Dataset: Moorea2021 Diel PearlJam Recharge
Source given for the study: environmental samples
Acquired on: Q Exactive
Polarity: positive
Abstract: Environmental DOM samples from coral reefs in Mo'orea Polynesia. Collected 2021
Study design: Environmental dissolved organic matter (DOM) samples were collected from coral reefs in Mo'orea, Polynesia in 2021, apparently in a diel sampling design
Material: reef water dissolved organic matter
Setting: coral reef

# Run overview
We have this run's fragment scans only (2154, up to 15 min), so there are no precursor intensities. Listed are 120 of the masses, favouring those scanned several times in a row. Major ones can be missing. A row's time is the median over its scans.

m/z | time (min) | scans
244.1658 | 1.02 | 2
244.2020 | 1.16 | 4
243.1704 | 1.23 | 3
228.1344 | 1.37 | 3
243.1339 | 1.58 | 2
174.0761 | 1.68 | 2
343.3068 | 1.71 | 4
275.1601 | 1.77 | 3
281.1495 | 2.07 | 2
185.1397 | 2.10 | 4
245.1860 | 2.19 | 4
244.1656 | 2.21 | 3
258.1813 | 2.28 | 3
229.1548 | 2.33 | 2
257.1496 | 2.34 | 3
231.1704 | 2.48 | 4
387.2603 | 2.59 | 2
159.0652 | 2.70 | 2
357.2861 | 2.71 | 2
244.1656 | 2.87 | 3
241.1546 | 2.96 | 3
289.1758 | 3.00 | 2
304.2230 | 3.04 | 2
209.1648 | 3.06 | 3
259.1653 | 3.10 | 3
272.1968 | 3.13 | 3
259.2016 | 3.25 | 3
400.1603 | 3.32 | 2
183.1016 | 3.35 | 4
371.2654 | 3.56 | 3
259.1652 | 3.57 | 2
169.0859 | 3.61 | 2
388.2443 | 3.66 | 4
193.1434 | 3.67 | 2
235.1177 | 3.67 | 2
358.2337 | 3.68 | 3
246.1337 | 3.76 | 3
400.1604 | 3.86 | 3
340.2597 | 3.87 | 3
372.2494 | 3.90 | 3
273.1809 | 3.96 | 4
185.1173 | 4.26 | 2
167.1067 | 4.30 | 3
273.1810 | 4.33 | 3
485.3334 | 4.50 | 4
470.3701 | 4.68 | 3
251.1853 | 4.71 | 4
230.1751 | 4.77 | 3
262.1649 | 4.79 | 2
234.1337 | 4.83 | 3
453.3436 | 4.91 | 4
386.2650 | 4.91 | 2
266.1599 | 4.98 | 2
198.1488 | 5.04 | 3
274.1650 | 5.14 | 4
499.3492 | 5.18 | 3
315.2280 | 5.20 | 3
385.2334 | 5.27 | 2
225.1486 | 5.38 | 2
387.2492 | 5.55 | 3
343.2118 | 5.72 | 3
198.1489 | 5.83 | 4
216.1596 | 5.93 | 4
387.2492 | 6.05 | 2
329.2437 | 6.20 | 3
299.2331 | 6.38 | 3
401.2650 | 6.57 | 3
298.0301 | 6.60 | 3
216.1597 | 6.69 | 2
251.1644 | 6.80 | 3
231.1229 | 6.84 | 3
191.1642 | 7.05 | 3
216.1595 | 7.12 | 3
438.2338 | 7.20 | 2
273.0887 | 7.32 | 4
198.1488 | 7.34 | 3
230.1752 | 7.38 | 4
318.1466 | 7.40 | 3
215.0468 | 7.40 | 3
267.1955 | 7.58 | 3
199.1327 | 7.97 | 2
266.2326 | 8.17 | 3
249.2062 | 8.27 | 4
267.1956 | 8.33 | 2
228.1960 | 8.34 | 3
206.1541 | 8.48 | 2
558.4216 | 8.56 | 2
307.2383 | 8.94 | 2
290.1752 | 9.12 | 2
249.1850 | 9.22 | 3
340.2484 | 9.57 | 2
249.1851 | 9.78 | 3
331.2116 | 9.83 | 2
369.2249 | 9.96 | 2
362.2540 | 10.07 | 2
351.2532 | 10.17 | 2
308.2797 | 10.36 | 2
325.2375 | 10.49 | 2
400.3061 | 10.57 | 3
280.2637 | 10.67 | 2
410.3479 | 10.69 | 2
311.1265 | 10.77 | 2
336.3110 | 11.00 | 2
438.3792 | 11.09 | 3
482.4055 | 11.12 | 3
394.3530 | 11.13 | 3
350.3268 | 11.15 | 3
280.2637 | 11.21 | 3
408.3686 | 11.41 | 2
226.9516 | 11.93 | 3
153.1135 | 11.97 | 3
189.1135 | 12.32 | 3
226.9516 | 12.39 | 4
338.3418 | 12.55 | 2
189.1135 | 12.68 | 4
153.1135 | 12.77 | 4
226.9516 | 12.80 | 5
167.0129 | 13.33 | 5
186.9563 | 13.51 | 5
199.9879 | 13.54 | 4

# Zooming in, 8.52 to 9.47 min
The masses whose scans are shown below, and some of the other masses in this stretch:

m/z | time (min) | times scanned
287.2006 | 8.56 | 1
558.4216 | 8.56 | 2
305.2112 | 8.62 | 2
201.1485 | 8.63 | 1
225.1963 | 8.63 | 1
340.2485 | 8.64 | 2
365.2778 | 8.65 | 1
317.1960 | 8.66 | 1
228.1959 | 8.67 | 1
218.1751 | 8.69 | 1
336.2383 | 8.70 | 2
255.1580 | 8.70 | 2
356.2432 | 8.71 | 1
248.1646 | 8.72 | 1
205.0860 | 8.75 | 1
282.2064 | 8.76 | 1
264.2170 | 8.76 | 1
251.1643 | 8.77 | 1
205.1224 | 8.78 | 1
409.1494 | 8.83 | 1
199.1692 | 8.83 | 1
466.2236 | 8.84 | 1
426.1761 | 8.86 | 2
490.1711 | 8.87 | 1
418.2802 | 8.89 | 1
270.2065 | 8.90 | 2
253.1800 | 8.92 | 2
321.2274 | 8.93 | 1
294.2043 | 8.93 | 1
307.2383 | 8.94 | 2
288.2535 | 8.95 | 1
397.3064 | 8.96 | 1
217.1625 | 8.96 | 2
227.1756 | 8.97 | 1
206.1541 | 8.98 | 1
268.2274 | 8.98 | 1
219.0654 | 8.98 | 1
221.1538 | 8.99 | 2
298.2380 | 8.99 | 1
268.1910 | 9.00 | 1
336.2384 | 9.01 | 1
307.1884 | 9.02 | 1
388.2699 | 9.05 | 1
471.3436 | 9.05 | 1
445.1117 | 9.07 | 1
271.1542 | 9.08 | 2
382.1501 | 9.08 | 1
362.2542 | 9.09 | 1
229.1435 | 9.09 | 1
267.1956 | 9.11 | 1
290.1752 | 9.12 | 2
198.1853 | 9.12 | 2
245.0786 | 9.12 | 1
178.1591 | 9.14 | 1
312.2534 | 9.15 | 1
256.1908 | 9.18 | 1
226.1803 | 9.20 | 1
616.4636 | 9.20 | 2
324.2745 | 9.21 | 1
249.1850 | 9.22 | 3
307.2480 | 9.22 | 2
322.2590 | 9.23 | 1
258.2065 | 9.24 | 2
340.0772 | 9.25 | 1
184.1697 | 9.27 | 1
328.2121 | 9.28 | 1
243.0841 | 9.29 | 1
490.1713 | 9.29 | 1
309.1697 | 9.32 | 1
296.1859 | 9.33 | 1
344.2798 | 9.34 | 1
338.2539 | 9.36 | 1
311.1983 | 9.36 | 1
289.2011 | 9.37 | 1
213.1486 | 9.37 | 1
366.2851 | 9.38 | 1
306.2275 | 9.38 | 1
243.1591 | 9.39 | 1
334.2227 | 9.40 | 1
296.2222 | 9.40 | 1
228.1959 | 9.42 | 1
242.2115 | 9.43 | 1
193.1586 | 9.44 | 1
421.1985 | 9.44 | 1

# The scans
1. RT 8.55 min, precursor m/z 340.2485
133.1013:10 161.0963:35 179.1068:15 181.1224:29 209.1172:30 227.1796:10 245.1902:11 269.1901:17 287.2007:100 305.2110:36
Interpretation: Assigned product ions: 305.2110 C19H29O3+, 287.2007 C19H27O2+, 161.0963 C11H13O+. The ion is C19H34NO4+. Confidence 1.00.

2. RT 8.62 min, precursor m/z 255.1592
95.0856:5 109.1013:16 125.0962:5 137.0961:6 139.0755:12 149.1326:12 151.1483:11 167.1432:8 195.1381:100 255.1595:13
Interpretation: Fragments: 195.1381 C12H19O2+, 167.1432 C11H19O+, 151.1483 C11H19+, 149.1326 C11H17+, 139.0755 C8H11O2+, 109.1013 C8H13+. The ion is C14H23O4+. Confidence 0.99.

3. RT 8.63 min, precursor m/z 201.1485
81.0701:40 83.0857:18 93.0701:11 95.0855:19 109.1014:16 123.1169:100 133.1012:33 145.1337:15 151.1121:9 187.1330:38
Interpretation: Peaks explained: 187.1330 C10H19O3+, 123.1169 C9H15+, 81.0701 C6H9+. Ion C11H21O3+, likely [M+H]+ of C11H20O3; structure open. Confidence 0.98. Likely class: Fatty Acyls.
Chance of each structure for C11H20O3 [M+H]+:
Methyl 9-oxodecanoate, COC(=O)CCCCCCCC(C)=O, p=0.43
methyl (2S,4S,6R)-2,4,6-trimethyl-7-oxoheptanoate, COC(=O)C(C)CC(C)CC(C)C=O, p=0.05
something else, p=0.52

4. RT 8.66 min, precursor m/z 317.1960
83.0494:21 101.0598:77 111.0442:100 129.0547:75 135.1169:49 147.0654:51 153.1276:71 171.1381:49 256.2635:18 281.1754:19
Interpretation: Ion C16H29O6+, likely [M+H]+ of C16H28O6; structure open. Confidence 0.96.

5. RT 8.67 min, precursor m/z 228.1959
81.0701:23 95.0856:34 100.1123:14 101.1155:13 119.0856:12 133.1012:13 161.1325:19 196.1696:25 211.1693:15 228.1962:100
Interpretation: Assigned product ions: 196.1696 C12H22NO+, 95.0856 C7H11+, 81.0701 C6H9+. The ion is C13H26NO2+. Confidence 1.00.

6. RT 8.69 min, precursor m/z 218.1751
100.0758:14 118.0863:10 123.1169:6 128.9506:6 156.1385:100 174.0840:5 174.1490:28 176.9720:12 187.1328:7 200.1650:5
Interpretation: Appears at about the same time as scan 3, and the two masses fit one molecule, C11H20O3, as [M+H]+ there and [M+NH4]+ here. The ion is then C11H24NO3+.

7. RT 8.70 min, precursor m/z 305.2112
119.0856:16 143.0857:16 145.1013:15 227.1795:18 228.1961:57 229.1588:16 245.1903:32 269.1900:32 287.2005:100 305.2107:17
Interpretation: Mass differences fit H2O to 287.2005, 2 H2O to 269.1900, C2H4O2 to 245.1903. Assigned product ions: 287.2005 C19H27O2+, 269.1900 C19H25O+, 245.1903 C17H25O+, 229.1588 C16H21O+, 227.1795 C17H23+, 143.0857 C11H11+. Ion C19H29O3+, likely [M+H]+ of C19H28O3; structure open. Confidence 0.77.

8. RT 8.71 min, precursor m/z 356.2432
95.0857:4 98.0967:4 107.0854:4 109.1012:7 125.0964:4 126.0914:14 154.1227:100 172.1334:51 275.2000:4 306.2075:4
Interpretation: Fragment formulas: 172.1334 C9H18NO2+, 154.1227 C9H16NO+, 126.0914 C7H12NO+. The ion is C19H34NO5+. Confidence 1.00.

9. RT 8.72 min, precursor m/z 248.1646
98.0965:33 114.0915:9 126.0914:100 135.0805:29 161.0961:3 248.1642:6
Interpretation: Fragments: 135.0805 C9H11O+, 126.0914 C7H12NO+, 114.0915 C6H12NO+, 98.0965 C6H12N+. The ion is C15H22NO2+. Confidence 0.99.

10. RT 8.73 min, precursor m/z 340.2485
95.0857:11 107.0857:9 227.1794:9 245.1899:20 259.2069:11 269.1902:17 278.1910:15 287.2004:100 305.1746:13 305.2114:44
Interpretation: Assigned ions: 305.2114 C19H29O3+, 287.2004 C19H27O2+, 269.1902 C19H25O+, 259.2069 C18H27O+, 245.1899 C17H25O+, 95.0857 C7H11+. Ion C19H34NO4+, likely [M+NH4]+ of C19H30O4; structure open. Confidence 0.94.

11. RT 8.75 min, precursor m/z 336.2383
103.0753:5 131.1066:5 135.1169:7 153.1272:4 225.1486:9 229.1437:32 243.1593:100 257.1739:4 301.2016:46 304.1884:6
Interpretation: Fragments: 301.2016 C16H29O5+, 243.1593 C13H23O4+, 225.1486 C13H21O3+, 135.1169 C10H15+. Ion C16H34NO6+, likely [M+NH4]+ of C16H30O6; structure open. Confidence 0.90.

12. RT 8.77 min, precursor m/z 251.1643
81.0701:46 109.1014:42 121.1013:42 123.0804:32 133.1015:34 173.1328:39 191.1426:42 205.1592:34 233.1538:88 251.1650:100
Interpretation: Fragment formulas: 233.1538 C15H21O2+, 191.1426 C13H19O+, 173.1328 C13H17+, 121.1013 C9H13+, 109.1014 C8H13+, 81.0701 C6H9+. The ion is C15H23O3+. Confidence 1.00.

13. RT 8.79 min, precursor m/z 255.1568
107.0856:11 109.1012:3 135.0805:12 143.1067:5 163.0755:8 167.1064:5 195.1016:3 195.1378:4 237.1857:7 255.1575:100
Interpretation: Peaks explained: 195.1378 C12H19O2+, 167.1064 C10H15O2+, 143.1067 C8H15O2+, 135.0805 C9H11O+, 109.1012 C8H13+, 107.0856 C8H11+. Ion C12H24NaO4+, likely [M+Na]+ of C12H24O4; structure open. Confidence 0.90.

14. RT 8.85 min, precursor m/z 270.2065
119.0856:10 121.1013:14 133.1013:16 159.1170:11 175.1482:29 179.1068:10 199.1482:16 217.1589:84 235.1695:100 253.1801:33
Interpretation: Fragments: 253.1801 C15H25O3+, 235.1695 C15H23O2+, 217.1589 C15H21O+, 175.1482 C13H19+. Ion C15H28NO3+, likely [M+NH4]+ of C15H24O3; structure open. Confidence 1.00.

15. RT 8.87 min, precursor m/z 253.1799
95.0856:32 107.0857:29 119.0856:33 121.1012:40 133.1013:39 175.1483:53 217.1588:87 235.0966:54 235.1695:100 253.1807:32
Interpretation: Mass differences fit H2O to 235.1695, 2 H2O to 217.1588. Assigned ions: 235.1695 C15H23O2+, 217.1588 C15H21O+. Ion C15H25O3+, likely [M+H]+ of C15H24O3; structure open. Confidence 0.83.

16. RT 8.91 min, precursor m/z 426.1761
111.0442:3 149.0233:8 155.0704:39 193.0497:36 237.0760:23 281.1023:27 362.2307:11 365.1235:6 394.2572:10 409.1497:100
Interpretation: Ion C20H28NO9+, likely [M+NH4]+ of C20H24O9; structure open. Confidence 0.94. Likely class: Carboxylic acids and derivatives.
Chance of each structure for C20H24O9 [M+NH4]+:
O=C1CCCCC(=O)OCCOC(=O)c2cccc(c2)C(=O)OCCOCCO1, p=0.10
O=C1CCCCC(=O)OCCOC(=O)c2ccccc2C(=O)OCCOCCO1, p=0.05
something else, p=0.85

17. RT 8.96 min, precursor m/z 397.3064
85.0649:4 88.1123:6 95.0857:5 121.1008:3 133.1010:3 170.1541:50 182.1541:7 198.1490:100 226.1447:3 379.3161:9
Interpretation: Assigned ions: 198.1490 C11H20NO2+, 170.1541 C10H20NO+. Tentatively CC(C)NC(CCC(=O)NC(CCC(=O)C(C)C)C(=O)C(C)C)C(=O)C(C)C or a related isomer (C22H40N2O4, [M+H]+). Confidence 0.50.
Chance of each structure for C22H40N2O4 [M+H]+:
CC(C)NC(CCC(=O)NC(CCC(=O)C(C)C)C(=O)C(C)C)C(=O)C(C)C, p=0.22
something else, p=0.78

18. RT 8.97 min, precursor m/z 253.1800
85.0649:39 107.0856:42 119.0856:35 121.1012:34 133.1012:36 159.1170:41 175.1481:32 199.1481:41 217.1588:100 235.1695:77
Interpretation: Peaks explained: 235.1695 C15H23O2+, 217.1588 C15H21O+. The ion is C15H25O3+. Confidence 1.00.

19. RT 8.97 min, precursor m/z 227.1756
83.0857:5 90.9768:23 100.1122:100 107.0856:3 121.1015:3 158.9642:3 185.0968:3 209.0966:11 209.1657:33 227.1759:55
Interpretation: Assigned ions: 209.1657 C12H21N2O+, 100.1122 C6H14N+, 83.0857 C6H11+. The ion is C12H23N2O2+. Confidence 1.00.

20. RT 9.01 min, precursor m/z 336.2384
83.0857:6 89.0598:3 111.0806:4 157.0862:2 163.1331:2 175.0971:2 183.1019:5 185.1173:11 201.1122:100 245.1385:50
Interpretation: Assigned ions: 183.1019 C10H15O3+, 83.0857 C6H11+. Ion C16H34NO6+, likely [M+NH4]+ of C16H30O6; structure open. Much of the strong signal is not assigned to this ion.

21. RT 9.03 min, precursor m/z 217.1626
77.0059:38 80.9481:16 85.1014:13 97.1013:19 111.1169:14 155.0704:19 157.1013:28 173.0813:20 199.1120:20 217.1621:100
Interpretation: Best ion formula, uncertain: C12H25OS+. The call may need more than this one scan.

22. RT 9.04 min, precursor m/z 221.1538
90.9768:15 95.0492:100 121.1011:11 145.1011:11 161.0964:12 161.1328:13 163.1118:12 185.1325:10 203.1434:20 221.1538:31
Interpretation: Assigned product ions: 203.1434 C14H19O+, 163.1118 C11H15O+, 161.1328 C12H17+, 161.0964 C11H13O+, 145.1011 C11H13+, 95.0492 C6H7O+. The ion is C14H21O2+. Confidence 1.00.

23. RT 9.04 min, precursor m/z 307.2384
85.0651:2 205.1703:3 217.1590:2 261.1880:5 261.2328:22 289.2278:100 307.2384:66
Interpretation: Fragment formulas: 289.2278 C18H29N2O+, 261.2328 C17H29N2+. The ion is C18H31N2O2+. Confidence 0.99.

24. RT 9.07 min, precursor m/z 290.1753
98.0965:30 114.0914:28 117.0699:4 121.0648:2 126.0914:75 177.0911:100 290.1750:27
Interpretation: Assigned product ions: 177.0911 C11H13O2+, 126.0914 C7H12NO+. The ion is C17H24NO3+. Confidence 0.99.

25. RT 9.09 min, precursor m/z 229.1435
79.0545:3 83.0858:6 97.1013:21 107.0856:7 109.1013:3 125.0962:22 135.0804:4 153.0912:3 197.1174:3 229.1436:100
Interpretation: The ion is C12H21O4+. Confidence 1.00.

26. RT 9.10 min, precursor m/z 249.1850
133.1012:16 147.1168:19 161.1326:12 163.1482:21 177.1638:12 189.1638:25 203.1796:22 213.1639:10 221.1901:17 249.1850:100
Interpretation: Peaks explained: 221.1901 C15H25O+, 203.1796 C15H23+, 189.1638 C14H21+, 163.1482 C12H19+, 147.1168 C11H15+, 133.1012 C10H13+. The ion is C16H25O2+. Confidence 1.00.

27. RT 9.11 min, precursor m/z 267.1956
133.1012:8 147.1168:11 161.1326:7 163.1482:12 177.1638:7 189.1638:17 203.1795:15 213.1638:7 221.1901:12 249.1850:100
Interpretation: Assigned product ions: 249.1850 C16H25O2+, 189.1638 C14H21+. Ion C16H27O3+, likely [M+H]+ of C16H26O3; structure open. Confidence 0.96.

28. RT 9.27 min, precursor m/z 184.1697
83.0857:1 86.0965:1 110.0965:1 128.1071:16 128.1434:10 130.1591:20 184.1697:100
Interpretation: Fragments: 130.1591 C8H20N+, 128.1434 C8H18N+, 128.1071 C7H14NO+. Ion C11H22NO+, likely [M+H]+ of C11H21NO; structure open. Confidence 0.98.
Chance of each structure for C11H21NO [M+H]+:
N,N-dibutylprop-2-enamide, C=CC(=O)N(CCCC)CCCC, p=0.14
something else, p=0.86

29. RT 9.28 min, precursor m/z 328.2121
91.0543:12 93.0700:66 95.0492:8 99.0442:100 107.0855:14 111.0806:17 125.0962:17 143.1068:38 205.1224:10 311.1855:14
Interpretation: Fragments: 143.1068 C8H15O2+, 99.0442 C5H7O2+, 93.0700 C7H9+. The ion is C17H30NO5+. Confidence 0.98.

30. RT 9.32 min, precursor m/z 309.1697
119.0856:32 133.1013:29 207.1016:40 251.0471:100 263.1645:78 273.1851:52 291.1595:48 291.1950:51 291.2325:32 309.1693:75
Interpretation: Mass differences fit H2O to 291.1595, CH2O2 to 263.1645. Ion C17H25O5+, likely [M+H]+ of C17H24O5; structure open. This scan alone may not settle the call. Confidence 0.80.

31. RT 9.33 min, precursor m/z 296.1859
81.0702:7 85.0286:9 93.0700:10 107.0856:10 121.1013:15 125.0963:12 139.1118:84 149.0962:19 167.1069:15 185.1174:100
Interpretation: Fragments: 185.1174 C10H17O3+, 139.1118 C9H15O+. The ion is C16H26NO4+. Confidence 1.00.

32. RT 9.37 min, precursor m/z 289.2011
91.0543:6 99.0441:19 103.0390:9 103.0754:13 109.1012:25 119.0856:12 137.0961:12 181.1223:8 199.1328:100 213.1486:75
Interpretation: Ion C15H29O5+, likely [M+H]+ of C15H28O5; structure open. Confidence 0.94.

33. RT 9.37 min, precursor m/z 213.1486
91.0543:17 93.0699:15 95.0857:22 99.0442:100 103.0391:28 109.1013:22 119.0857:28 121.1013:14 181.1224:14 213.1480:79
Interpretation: Assigned product ions: 119.0857 C9H11+, 109.1013 C8H13+, 103.0391 C4H7O3+, 99.0442 C5H7O2+, 95.0857 C7H11+, 91.0543 C7H7+. The ion is C12H21O3+. Confidence 1.00.

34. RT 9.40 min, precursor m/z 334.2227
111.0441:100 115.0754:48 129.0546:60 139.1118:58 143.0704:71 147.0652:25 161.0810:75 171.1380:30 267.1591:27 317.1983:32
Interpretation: Peaks explained: 161.0810 C7H13O4+, 111.0441 C6H7O2+. The ion is C16H32NO6+. Confidence 1.00. Likely class: Fatty Acyls.

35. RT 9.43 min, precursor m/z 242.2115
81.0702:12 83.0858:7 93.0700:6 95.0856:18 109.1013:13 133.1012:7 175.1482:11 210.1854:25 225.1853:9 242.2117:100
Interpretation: Fragments: 210.1854 C13H24NO+, 95.0856 C7H11+. The ion is C14H28NO2+. Confidence 1.00.

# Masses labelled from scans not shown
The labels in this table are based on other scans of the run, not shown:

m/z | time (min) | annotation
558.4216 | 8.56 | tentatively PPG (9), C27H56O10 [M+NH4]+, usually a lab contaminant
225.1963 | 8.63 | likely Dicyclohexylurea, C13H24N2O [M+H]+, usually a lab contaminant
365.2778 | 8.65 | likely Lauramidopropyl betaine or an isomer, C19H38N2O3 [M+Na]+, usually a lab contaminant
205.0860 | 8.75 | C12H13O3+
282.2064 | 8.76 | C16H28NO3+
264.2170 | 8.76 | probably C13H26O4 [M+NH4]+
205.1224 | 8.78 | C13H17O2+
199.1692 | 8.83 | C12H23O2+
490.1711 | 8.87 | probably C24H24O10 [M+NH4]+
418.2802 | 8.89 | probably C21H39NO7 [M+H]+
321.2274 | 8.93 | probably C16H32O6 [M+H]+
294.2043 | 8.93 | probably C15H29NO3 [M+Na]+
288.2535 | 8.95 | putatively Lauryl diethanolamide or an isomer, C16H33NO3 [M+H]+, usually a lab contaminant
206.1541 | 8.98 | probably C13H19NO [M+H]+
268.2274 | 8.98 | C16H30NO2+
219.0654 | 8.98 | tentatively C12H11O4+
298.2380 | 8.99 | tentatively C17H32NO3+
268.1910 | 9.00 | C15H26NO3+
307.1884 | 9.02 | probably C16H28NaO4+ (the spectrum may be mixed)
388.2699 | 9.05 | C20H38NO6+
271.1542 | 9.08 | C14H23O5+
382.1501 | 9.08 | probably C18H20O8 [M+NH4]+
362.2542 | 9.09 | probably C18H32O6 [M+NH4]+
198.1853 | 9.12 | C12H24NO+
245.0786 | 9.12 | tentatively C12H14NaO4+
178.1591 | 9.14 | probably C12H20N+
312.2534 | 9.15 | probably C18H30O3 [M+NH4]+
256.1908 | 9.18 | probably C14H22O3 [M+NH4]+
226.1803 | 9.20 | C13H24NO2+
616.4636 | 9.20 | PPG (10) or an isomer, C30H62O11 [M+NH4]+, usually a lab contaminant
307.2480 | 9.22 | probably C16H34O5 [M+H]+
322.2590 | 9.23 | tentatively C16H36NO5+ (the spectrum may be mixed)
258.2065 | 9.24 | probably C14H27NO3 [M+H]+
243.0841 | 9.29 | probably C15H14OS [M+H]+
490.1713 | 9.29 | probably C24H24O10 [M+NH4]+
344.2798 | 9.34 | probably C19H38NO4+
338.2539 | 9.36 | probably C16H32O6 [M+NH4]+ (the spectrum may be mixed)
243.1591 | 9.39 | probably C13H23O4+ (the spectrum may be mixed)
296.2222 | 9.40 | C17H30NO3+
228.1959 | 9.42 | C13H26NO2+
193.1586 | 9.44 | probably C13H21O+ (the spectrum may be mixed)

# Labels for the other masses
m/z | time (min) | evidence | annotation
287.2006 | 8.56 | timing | probably [M+H-2H2O]+ of the molecule that gives 340.2485 (C19H30O4)
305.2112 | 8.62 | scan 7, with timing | probably [M+H-H2O]+ of the molecule that gives 340.2485 (C19H30O4)
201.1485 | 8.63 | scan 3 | probably C11H20O3 [M+H]+
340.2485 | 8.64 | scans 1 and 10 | probably C19H30O4 [M+NH4]+
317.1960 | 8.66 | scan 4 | probably C16H28O6 [M+H]+
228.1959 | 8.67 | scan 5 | C13H26NO2+
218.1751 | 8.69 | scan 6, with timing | probably [M+NH4]+ of the molecule that gives 201.1485 (C11H20O3)
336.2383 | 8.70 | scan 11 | probably C16H30O6 [M+NH4]+
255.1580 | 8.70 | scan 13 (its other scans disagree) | probably C12H24O4 [M+Na]+
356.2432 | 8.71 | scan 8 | C19H34NO5+
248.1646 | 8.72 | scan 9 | C15H22NO2+
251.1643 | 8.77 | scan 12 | C15H23O3+
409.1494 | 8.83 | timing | probably [M+H]+ of the molecule that gives 426.1761 (C20H24O9)
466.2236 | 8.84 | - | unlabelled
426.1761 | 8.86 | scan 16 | probably C20H24O9 [M+NH4]+
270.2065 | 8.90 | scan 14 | probably C15H24O3 [M+NH4]+
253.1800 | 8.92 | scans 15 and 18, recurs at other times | probably C15H24O3 [M+H]+ (perhaps background, or a peak's tail)
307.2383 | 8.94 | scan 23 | C18H31N2O2+
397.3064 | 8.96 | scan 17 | tentatively CC(C)NC(CCC(=O)NC(CCC(=O)C(C)C)C(=O)C(C)C)C(=O)C(C)C or an isomer, C22H40N2O4 [M+H]+
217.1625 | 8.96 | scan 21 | tentatively C12H25OS+
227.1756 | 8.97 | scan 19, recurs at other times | C12H23N2O2+ (perhaps background, or a peak's tail)
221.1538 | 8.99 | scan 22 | C14H21O2+
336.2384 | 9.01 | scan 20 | probably C16H30O6 [M+NH4]+ (the spectrum may be mixed)
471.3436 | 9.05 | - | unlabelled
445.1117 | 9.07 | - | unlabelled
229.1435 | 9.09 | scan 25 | C12H21O4+
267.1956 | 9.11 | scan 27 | probably C16H26O3 [M+H]+
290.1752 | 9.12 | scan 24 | C17H24NO3+
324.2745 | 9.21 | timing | probably [M+NH4]+ of the molecule that gives 307.2480 (C16H34O5)
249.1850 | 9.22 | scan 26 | C16H25O2+
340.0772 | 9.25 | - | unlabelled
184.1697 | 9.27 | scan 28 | probably C11H21NO [M+H]+
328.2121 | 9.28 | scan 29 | C17H30NO5+
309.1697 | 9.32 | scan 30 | probably C17H24O5 [M+H]+
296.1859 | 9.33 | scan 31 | C16H26NO4+
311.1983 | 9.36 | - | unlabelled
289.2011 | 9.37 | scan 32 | probably C15H28O5 [M+H]+
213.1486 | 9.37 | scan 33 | C12H21O3+
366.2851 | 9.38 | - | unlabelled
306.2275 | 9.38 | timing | probably [M+NH4]+ of the molecule that gives 289.2011 (C15H28O5)
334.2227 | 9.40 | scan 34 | C16H32NO6+
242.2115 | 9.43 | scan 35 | C14H28NO2+
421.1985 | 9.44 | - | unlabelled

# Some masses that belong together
- At 8.63 min, 2 masses probably come from one molecule, C11H20O3: 201.1485 [M+H]+ and 218.1751 [M+NH4]+.
- At 8.64 min, 3 masses probably come from one molecule, C19H30O4: 340.2485 [M+NH4]+, 305.2112 [M+H-H2O]+ and 287.2006 [M+H-2H2O]+.
- At 8.86 min, 2 masses probably come from one molecule, C20H24O9: 426.1761 [M+NH4]+ and 409.1494 [M+H]+.
- At 9.22 min, 2 masses probably come from one molecule, C16H34O5: 307.2480 [M+H]+ and 324.2745 [M+NH4]+.
- At 9.37 min, 2 masses probably come from one molecule, C15H28O5: 289.2011 [M+H]+ and 306.2275 [M+NH4]+.